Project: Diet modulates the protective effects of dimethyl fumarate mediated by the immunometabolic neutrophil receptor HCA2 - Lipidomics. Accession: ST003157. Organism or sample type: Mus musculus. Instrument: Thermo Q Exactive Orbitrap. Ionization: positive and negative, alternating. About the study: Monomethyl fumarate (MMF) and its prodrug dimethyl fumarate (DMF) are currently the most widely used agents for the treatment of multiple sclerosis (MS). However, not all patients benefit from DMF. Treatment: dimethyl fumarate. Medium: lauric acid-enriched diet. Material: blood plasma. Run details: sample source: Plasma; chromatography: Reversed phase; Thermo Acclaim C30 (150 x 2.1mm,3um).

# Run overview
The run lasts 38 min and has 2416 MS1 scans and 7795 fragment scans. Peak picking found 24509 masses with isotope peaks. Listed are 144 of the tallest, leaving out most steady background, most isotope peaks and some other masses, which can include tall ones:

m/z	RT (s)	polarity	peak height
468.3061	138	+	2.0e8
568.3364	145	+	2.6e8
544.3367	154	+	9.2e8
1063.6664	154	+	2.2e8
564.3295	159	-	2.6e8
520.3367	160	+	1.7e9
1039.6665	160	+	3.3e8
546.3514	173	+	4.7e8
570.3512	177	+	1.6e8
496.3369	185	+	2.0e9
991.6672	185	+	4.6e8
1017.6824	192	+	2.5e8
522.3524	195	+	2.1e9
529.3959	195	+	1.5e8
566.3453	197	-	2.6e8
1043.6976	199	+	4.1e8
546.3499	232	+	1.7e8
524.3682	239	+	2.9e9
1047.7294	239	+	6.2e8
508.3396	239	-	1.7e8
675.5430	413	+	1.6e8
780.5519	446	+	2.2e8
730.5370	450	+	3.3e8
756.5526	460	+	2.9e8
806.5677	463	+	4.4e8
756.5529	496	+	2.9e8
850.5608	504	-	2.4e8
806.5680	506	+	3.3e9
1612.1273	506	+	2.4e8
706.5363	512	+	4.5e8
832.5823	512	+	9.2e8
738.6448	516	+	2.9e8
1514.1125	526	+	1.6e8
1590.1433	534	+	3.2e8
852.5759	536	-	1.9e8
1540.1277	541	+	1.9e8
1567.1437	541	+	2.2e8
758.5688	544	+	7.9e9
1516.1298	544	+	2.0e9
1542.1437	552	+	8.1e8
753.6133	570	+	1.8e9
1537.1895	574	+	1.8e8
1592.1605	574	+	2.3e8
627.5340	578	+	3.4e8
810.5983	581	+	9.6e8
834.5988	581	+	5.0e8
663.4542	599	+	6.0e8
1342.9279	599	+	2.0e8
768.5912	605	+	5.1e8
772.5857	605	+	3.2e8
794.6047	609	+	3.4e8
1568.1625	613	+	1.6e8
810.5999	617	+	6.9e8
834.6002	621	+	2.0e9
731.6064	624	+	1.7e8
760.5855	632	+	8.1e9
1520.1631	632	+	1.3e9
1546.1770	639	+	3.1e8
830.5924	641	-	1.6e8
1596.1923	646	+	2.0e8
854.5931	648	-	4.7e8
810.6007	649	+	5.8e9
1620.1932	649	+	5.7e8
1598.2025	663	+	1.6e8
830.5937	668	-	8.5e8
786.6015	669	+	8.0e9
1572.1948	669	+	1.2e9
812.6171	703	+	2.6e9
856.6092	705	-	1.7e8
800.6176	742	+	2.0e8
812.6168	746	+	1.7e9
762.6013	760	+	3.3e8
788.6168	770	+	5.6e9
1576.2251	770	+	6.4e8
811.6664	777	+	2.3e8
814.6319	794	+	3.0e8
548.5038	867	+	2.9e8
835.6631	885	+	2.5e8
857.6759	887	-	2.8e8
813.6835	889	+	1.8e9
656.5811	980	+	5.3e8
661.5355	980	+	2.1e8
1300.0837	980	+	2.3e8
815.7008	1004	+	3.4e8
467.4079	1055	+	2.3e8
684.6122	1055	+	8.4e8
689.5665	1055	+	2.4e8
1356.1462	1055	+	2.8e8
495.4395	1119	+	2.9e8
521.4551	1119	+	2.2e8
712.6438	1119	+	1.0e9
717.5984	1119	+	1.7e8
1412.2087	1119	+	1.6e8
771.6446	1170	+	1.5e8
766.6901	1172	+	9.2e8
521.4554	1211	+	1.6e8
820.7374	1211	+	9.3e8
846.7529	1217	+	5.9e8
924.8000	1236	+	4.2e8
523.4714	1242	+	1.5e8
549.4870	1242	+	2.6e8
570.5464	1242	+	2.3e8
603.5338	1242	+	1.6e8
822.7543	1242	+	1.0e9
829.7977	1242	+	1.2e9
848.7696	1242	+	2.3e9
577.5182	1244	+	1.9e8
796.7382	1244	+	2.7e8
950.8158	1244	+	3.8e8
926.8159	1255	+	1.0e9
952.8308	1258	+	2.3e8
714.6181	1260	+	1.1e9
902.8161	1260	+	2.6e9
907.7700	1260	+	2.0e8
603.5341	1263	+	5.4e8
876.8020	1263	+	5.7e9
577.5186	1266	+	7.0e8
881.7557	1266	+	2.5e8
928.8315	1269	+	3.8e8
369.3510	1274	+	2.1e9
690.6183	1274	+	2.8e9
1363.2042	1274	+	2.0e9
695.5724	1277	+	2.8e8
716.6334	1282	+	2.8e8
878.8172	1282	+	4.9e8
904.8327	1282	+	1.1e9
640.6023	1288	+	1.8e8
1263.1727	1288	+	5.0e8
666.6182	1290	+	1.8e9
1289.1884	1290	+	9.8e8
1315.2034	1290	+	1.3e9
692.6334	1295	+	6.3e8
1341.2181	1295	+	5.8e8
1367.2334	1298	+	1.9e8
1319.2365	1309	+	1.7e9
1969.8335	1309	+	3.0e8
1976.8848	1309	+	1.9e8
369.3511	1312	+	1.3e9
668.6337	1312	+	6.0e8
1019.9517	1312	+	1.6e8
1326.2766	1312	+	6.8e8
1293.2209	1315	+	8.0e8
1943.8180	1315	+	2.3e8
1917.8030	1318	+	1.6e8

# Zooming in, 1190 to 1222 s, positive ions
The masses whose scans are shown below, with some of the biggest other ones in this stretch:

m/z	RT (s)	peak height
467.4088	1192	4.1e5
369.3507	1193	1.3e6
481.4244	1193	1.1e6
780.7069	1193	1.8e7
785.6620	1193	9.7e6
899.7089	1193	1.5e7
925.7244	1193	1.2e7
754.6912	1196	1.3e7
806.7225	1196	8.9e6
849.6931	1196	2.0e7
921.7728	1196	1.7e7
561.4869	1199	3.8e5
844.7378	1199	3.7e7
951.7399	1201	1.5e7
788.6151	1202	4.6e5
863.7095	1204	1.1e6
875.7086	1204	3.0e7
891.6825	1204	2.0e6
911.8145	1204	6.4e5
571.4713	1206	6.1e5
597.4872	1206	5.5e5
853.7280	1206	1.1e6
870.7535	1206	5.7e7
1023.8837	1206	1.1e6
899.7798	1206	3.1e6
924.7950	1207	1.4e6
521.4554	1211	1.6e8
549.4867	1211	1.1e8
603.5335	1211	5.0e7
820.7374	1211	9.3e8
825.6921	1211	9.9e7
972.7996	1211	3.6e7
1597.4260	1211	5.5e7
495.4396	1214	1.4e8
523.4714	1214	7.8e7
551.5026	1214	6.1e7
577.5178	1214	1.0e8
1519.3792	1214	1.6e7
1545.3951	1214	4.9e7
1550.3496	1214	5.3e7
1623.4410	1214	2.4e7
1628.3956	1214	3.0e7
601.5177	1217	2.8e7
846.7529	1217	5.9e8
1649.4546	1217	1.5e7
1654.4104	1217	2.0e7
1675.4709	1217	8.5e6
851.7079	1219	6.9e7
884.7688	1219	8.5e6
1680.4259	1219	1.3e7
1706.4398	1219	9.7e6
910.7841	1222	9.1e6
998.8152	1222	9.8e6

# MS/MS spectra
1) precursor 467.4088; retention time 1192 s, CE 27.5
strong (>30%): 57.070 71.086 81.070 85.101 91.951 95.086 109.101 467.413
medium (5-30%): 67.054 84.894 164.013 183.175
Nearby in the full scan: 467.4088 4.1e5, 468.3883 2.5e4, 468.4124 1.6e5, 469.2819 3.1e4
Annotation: Best ion formula, uncertain: C29H55O4+.
Peak assignments: 57.070 C4H9+; 67.054 C5H7+; 71.086 C5H11+; 81.070 C6H9+; 85.101 C6H13+; 95.086 C7H11+; 109.101 C8H13+; 183.175 C12H23O+; 467.413 precursor

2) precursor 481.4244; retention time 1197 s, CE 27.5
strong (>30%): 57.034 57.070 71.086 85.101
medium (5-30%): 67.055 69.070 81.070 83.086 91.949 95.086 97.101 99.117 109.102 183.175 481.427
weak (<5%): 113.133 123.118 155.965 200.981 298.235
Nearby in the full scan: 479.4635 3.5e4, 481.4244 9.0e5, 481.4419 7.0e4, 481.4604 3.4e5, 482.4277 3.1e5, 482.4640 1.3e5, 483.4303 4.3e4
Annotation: Best ion formula, uncertain: C30H57O4+.
Peak assignments: 57.034 C3H5O+; 57.070 C4H9+; 67.055 C5H7+; 69.070 C5H9+; 71.086 C5H11+; 81.070 C6H9+; 83.086 C6H11+; 85.101 C6H13+; 95.086 C7H11+; 97.101 C7H13+; 99.117 C7H15+; 109.102 C8H13+; 113.133 C8H17+; 123.118 C9H15+; 183.175 C12H23O+; 481.427 precursor

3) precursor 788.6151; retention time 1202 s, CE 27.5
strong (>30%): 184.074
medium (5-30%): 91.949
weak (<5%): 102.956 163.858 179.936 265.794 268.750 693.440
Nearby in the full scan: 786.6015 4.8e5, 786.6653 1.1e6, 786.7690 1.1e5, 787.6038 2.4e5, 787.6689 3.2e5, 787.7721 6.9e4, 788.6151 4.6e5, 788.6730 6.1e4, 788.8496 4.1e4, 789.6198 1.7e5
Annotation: Level 3: PC 36:1 | C44H86NO8P | [M+H]+.
Peak assignments: 184.074 C5H15NO4P+

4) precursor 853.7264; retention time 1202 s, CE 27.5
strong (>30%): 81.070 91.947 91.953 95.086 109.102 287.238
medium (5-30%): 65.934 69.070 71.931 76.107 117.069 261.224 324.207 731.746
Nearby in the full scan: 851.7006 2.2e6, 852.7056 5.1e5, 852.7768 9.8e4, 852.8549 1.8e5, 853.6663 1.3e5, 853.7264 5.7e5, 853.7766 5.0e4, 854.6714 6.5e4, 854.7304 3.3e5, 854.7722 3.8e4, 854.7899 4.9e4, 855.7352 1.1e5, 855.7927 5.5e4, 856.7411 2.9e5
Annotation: Best ion formula, uncertain: C55H97O6+. This scan alone may not settle the call.
Peak assignments: 69.070 C5H9+; 81.070 C6H9+; 95.086 C7H11+; 109.102 C8H13+; 117.069 C9H9+; 261.224 C18H29O+; 287.238 C20H31O+; 731.746 C53H95+

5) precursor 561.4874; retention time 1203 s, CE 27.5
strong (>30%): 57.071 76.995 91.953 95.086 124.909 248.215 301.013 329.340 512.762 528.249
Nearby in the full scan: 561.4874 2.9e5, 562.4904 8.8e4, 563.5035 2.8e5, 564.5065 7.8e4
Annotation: The ion is C36H65O4+. This scan alone may not settle the call. Much of the strong signal is not assigned to this ion.

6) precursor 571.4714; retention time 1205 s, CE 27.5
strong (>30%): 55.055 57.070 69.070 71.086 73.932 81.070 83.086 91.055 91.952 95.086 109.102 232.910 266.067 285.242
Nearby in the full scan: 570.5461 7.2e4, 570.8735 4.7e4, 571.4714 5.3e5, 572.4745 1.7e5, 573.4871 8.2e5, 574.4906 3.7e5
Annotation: The ion is C35H64NaO4+. This ion alone may not settle the call.
Peak assignments: 55.055 C4H7+; 57.070 C4H9+; 69.070 C5H9+; 71.086 C5H11+; 81.070 C6H9+; 83.086 C6H11+; 91.055 C7H7+; 95.086 C7H11+; 109.102 C8H13+; 285.242 C17H33O3+

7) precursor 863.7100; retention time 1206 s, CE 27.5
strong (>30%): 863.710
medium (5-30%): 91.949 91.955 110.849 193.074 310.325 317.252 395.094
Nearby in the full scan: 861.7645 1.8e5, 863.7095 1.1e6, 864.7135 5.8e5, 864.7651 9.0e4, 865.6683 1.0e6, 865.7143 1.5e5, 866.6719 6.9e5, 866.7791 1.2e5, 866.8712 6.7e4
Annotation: The ion is C54H96NaO6+. This scan alone may not settle the call.

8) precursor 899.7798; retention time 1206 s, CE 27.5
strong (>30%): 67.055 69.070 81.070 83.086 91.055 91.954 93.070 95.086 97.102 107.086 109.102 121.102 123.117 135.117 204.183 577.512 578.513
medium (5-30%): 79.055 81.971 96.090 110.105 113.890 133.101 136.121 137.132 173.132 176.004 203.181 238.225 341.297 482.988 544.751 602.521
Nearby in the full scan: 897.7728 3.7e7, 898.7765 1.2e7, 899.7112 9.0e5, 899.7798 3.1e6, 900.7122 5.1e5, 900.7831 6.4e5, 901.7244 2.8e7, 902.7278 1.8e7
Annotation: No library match. No confident formula. By mass alone: 133.101 C10H13+, 123.117 C9H15+, 121.102 C9H13+, 109.102 C8H13+, 107.086 C8H11+, 97.102 C7H13+, 95.086 C7H11+, 93.070 C7H9+, 91.055 C7H7+, 83.086 C6H11+, 81.070 C6H9+, 79.055 C6H7+, 69.070 C5H9+, 67.055 C5H7+.

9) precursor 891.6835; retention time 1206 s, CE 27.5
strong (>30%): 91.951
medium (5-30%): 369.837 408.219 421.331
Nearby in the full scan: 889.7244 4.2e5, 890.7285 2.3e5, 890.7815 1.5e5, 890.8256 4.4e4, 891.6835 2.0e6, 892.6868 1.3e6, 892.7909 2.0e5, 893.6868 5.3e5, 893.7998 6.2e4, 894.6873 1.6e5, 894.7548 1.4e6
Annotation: Elutes with scan 4, and the two masses fit one molecule, C55H96O6, as [M+H]+ there and [M+K]+ here. That would make the ion C55H96KO6+.

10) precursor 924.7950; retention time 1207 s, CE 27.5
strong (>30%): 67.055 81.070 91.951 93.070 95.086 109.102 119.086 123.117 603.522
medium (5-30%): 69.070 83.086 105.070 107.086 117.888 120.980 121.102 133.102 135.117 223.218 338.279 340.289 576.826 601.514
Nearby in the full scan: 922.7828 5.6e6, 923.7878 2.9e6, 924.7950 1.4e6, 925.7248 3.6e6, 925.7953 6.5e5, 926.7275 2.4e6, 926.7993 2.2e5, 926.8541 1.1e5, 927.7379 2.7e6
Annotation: Best ion formula, uncertain: C59H106NO6+. This scan alone may not settle the call.
Peak assignments: 67.055 C5H7+; 69.070 C5H9+; 81.070 C6H9+; 83.086 C6H11+; 93.070 C7H9+; 95.086 C7H11+; 105.070 C8H9+; 107.086 C8H11+; 109.102 C8H13+; 119.086 C9H11+; 121.102 C9H13+; 123.117 C9H15+; 133.102 C10H13+; 135.117 C10H15+

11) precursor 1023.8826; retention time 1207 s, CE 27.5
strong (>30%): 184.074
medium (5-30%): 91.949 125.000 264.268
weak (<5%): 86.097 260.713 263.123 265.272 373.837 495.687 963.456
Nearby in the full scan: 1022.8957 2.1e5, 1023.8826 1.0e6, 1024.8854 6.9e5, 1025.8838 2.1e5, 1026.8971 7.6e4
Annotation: Tentatively CCCCCCCCC=CCCCCCC(=O)NC(COP(=O)([O-])OCC[N+](C)(C)C)C(C=CCCCCCCCCCCC)OC(=O)CCCCCCCCCCCCCCCCCCCCCCC or a related isomer (C61H119N2O7P, [M+H]+).
Peak assignments: 86.097 C5H12N+; 184.074 C5H15NO4P+; 264.268 C18H34N+

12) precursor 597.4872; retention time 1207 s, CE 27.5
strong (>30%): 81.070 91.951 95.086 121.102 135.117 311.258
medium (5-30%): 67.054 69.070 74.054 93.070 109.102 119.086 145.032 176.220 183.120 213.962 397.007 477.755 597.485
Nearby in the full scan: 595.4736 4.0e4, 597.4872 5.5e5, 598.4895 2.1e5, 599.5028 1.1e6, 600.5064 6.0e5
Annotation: The ion is C39H65O4+. This scan alone may not settle the call.
Peak assignments: 67.054 C5H7+; 69.070 C5H9+; 81.070 C6H9+; 93.070 C7H9+; 95.086 C7H11+; 109.102 C8H13+; 119.086 C9H11+; 121.102 C9H13+; 135.117 C10H15+; 311.258 C19H35O3+; 597.485 precursor

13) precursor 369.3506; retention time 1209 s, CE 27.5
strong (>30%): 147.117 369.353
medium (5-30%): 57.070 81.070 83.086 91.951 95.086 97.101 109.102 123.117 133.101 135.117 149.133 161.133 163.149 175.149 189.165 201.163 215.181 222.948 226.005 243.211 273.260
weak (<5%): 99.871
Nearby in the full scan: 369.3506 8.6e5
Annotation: Tentatively 5-beta-cholestan-3-beta,6-beta-diol, CC(C)CCCC(C)C1CCC2C3CC(O)C4CC(O)CCC4(C)C3CCC12C or a related isomer (C27H48O2, [M+H-2H2O]+). Likely class: Steroids and steroid derivatives.
Peak assignments: 57.070 C4H9+; 81.070 C6H9+; 83.086 C6H11+; 95.086 C7H11+; 97.101 C7H13+; 109.102 C8H13+; 123.117 C9H15+; 133.101 C10H13+; 135.117 C10H15+; 147.117 C11H15+; 149.133 C11H17+; 161.133 C12H17+; 163.149 C12H19+; 175.149 C13H19+; 189.165 C14H21+; 201.163 C15H21+; 215.181 C16H23+; 243.211 C18H27+; 273.260 C20H33+ (C7H12 lost); 369.353 precursor

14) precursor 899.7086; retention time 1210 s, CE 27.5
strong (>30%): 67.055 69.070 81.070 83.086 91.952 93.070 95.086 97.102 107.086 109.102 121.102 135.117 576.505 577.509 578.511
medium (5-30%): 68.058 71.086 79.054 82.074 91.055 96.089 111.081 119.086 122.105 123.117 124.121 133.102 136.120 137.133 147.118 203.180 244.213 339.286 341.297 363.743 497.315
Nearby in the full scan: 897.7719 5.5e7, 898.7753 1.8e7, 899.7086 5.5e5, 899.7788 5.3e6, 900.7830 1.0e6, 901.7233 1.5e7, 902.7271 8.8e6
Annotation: Best ion formula, uncertain: C57H96NaO6+. The spectrum may be mixed.
Peak assignments: 67.055 C5H7+; 69.070 C5H9+; 71.086 C5H11+; 79.054 C6H7+; 81.070 C6H9+; 83.086 C6H11+; 91.055 C7H7+; 93.070 C7H9+; 95.086 C7H11+; 97.102 C7H13+; 107.086 C8H11+; 109.102 C8H13+; 111.081 C7H11O+; 119.086 C9H11+; 121.102 C9H13+; 123.117 C9H15+; 133.102 C10H13+; 135.117 C10H15+; 137.133 C10H17+; 147.118 C11H15+; 203.180 C15H23+; 339.286 C19H40NaO3+

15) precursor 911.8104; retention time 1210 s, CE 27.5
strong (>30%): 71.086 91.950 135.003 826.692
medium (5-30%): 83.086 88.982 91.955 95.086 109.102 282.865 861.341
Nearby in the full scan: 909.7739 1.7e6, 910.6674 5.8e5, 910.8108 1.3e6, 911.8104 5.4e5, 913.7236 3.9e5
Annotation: Best ion formula, uncertain: C55H108NO8+. The selected precursor is its M+1 isotope peak.

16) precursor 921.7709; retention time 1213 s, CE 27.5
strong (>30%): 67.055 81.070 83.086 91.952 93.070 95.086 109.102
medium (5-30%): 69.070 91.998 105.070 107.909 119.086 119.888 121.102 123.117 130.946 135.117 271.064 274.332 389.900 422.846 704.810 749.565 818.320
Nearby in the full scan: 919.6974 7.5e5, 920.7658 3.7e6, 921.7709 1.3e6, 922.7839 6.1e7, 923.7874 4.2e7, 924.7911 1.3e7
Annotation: Best ion formula, uncertain: C59H102NO6+. Likely class: Glycerolipids. The selected precursor is its M+1 isotope peak.

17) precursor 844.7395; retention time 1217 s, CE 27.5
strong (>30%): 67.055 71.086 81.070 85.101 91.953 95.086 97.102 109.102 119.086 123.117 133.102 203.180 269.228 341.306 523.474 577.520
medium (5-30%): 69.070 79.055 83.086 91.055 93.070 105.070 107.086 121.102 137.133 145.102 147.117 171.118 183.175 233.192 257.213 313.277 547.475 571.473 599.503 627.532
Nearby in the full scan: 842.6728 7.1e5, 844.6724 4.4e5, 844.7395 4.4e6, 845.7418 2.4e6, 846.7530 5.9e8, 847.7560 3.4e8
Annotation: The ion is C53H98NO6+. Likely class: Glycerolipids.
Peak assignments: 67.055 C5H7+; 69.070 C5H9+; 71.086 C5H11+; 79.055 C6H7+; 81.070 C6H9+; 83.086 C6H11+; 85.101 C6H13+; 91.055 C7H7+; 93.070 C7H9+; 95.086 C7H11+; 97.102 C7H13+; 105.070 C8H9+; 107.086 C8H11+; 109.102 C8H13+; 119.086 C9H11+; 121.102 C9H13+; 123.117 C9H15+; 133.102 C10H13+; 137.133 C10H17+; 145.102 C11H13+; 147.117 C11H15+; 171.118 C13H15+; 183.175 C12H23O+; 203.180 C15H23+; 233.192 C16H25O+; 257.213 C15H29O3+; 269.228 C20H29+; 341.306 C21H41O3+; 523.474 C33H63O4+; 547.475 C35H63O4+; 571.473 C37H63O4+; 577.520 C37H69O4+; 599.503 C39H67O4+; 627.532 C41H71O4+

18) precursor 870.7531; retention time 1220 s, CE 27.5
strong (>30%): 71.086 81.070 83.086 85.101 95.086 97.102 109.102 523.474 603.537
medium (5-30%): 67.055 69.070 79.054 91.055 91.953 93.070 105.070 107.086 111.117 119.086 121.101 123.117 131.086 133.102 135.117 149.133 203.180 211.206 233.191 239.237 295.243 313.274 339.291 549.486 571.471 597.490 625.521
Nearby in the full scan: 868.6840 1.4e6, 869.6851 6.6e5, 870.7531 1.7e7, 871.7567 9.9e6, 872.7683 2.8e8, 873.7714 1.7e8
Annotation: Lipid: TG 52:5 (C55H96O6, [M+NH4]+).
Peak assignments: 67.055 C5H7+; 69.070 C5H9+; 71.086 C5H11+; 79.054 C6H7+; 81.070 C6H9+; 83.086 C6H11+; 85.101 C6H13+; 91.055 C7H7+; 93.070 C7H9+; 95.086 C7H11+; 97.102 C7H13+; 105.070 C8H9+; 107.086 C8H11+; 109.102 C8H13+; 111.117 C8H15+; 119.086 C9H11+; 121.101 C9H13+; 123.117 C9H15+; 131.086 C10H11+; 133.102 C10H13+; 135.117 C10H15+; 149.133 C11H17+; 203.180 C15H23+; 211.206 C14H27O+; 233.191 C16H25O+; 239.237 C16H31O+; 295.243 C22H31+; 313.274 C19H37O3+; 339.291 C21H39O3+; 523.474 C33H63O4+; 549.486 C35H65O4+; 571.471 C37H63O4+; 597.490 C39H65O4+; 603.537 C39H71O4+; 625.521 C41H69O4+

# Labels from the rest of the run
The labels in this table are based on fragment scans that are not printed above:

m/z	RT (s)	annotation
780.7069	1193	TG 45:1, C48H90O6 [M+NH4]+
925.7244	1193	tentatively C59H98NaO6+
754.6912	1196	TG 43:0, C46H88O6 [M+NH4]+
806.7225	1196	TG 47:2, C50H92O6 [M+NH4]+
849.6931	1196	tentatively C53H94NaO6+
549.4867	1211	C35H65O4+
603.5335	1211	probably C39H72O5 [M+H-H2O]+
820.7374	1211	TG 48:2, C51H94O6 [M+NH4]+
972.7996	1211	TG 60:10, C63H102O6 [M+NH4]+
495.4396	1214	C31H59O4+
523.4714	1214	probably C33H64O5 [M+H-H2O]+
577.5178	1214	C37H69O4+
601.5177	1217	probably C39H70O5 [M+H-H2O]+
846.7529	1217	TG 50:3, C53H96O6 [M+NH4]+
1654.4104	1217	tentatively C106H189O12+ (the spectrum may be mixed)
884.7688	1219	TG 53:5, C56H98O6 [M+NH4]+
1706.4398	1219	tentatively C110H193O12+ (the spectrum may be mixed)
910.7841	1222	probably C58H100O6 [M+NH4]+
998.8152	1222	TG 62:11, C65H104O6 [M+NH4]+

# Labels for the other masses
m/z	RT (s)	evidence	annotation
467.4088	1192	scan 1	tentatively C29H55O4+
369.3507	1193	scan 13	tentatively 5-beta-cholestan-3-beta,6-beta-diol or an isomer, C27H48O2 [M+H-2H2O]+
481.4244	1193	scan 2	tentatively C30H57O4+
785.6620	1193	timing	probably [M+Na]+ of the molecule that gives 780.7069 (TG 45:1)
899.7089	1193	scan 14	tentatively C57H96NaO6+ (the spectrum may be mixed)
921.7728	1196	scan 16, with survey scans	probably an isotope peak of 920.7694
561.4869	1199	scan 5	probably C36H65O4+ (the spectrum may be mixed)
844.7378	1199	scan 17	C53H98NO6+
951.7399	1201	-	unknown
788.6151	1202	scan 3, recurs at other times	PC 36:1, C44H86NO8P [M+H]+ (perhaps background, or a peak's tail)
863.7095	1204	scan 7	probably C54H96NaO6+
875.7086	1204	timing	probably [M+Na]+ of the molecule that gives 870.7535 (TG 52:5)
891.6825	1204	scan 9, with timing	probably [M+K]+ of the molecule that gives 870.7535 (TG 52:5)
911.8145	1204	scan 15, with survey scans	probably an isotope peak of 910.8101
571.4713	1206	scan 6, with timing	C35H64NaO4+, probably an in-source fragment of the molecule that gives 870.7535 (TG 52:5)
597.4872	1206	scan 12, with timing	C39H65O4+, probably an in-source fragment of the molecule that gives 870.7535 (TG 52:5)
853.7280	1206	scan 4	tentatively C55H97O6+
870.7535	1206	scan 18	TG 52:5, C55H96O6 [M+NH4]+
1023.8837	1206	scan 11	tentatively CCCCCCCCC=CCCCCCC(=O)NC(COP(=O)([O-])OCC[N+](C)(C)C)C(C=CCCCCCCCCCCC)OC(=O)CCCCCCCCCCCCCCCCCCCCCCC or an isomer, C61H119N2O7P [M+H]+
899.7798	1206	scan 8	unknown
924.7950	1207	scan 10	tentatively C59H106NO6+
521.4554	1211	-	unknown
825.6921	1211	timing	probably [M+Na]+ of the molecule that gives 820.7374 (TG 48:2)
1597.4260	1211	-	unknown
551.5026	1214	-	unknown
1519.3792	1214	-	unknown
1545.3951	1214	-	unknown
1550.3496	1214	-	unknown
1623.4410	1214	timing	probably [2M+NH4]+ of the molecule that gives 820.7374 (TG 48:2)
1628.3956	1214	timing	probably [2M+Na]+ of the molecule that gives 820.7374 (TG 48:2)
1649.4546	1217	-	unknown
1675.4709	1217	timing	probably [2M+NH4]+ of the molecule that gives 846.7529 (TG 50:3)
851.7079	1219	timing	probably [M+Na]+ of the molecule that gives 846.7529 (TG 50:3)
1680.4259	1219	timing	probably [2M+Na]+ of the molecule that gives 846.7529 (TG 50:3)

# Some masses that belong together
- At 1193 s, 2 masses probably come from one molecule, TG 45:1 (C48H90O6): 780.7069 [M+NH4]+ and 785.6620 [M+Na]+.
- At 1206 s, 5 masses probably come from one molecule, TG 52:5 (C55H96O6): 870.7535 [M+NH4]+, 875.7086 [M+Na]+, 891.6825 [M+K]+, 571.4713 fragment and 597.4872 fragment.
- At 1211 s, 4 masses probably come from one molecule, TG 48:2 (C51H94O6): 820.7374 [M+NH4]+, 825.6921 [M+Na]+, 1628.3956 [2M+Na]+ and 1623.4410 [2M+NH4]+.
- At 1217 s, 4 masses probably come from one molecule, TG 50:3 (C53H96O6): 846.7529 [M+NH4]+, 851.7079 [M+Na]+, 1680.4259 [2M+Na]+ and 1675.4709 [2M+NH4]+.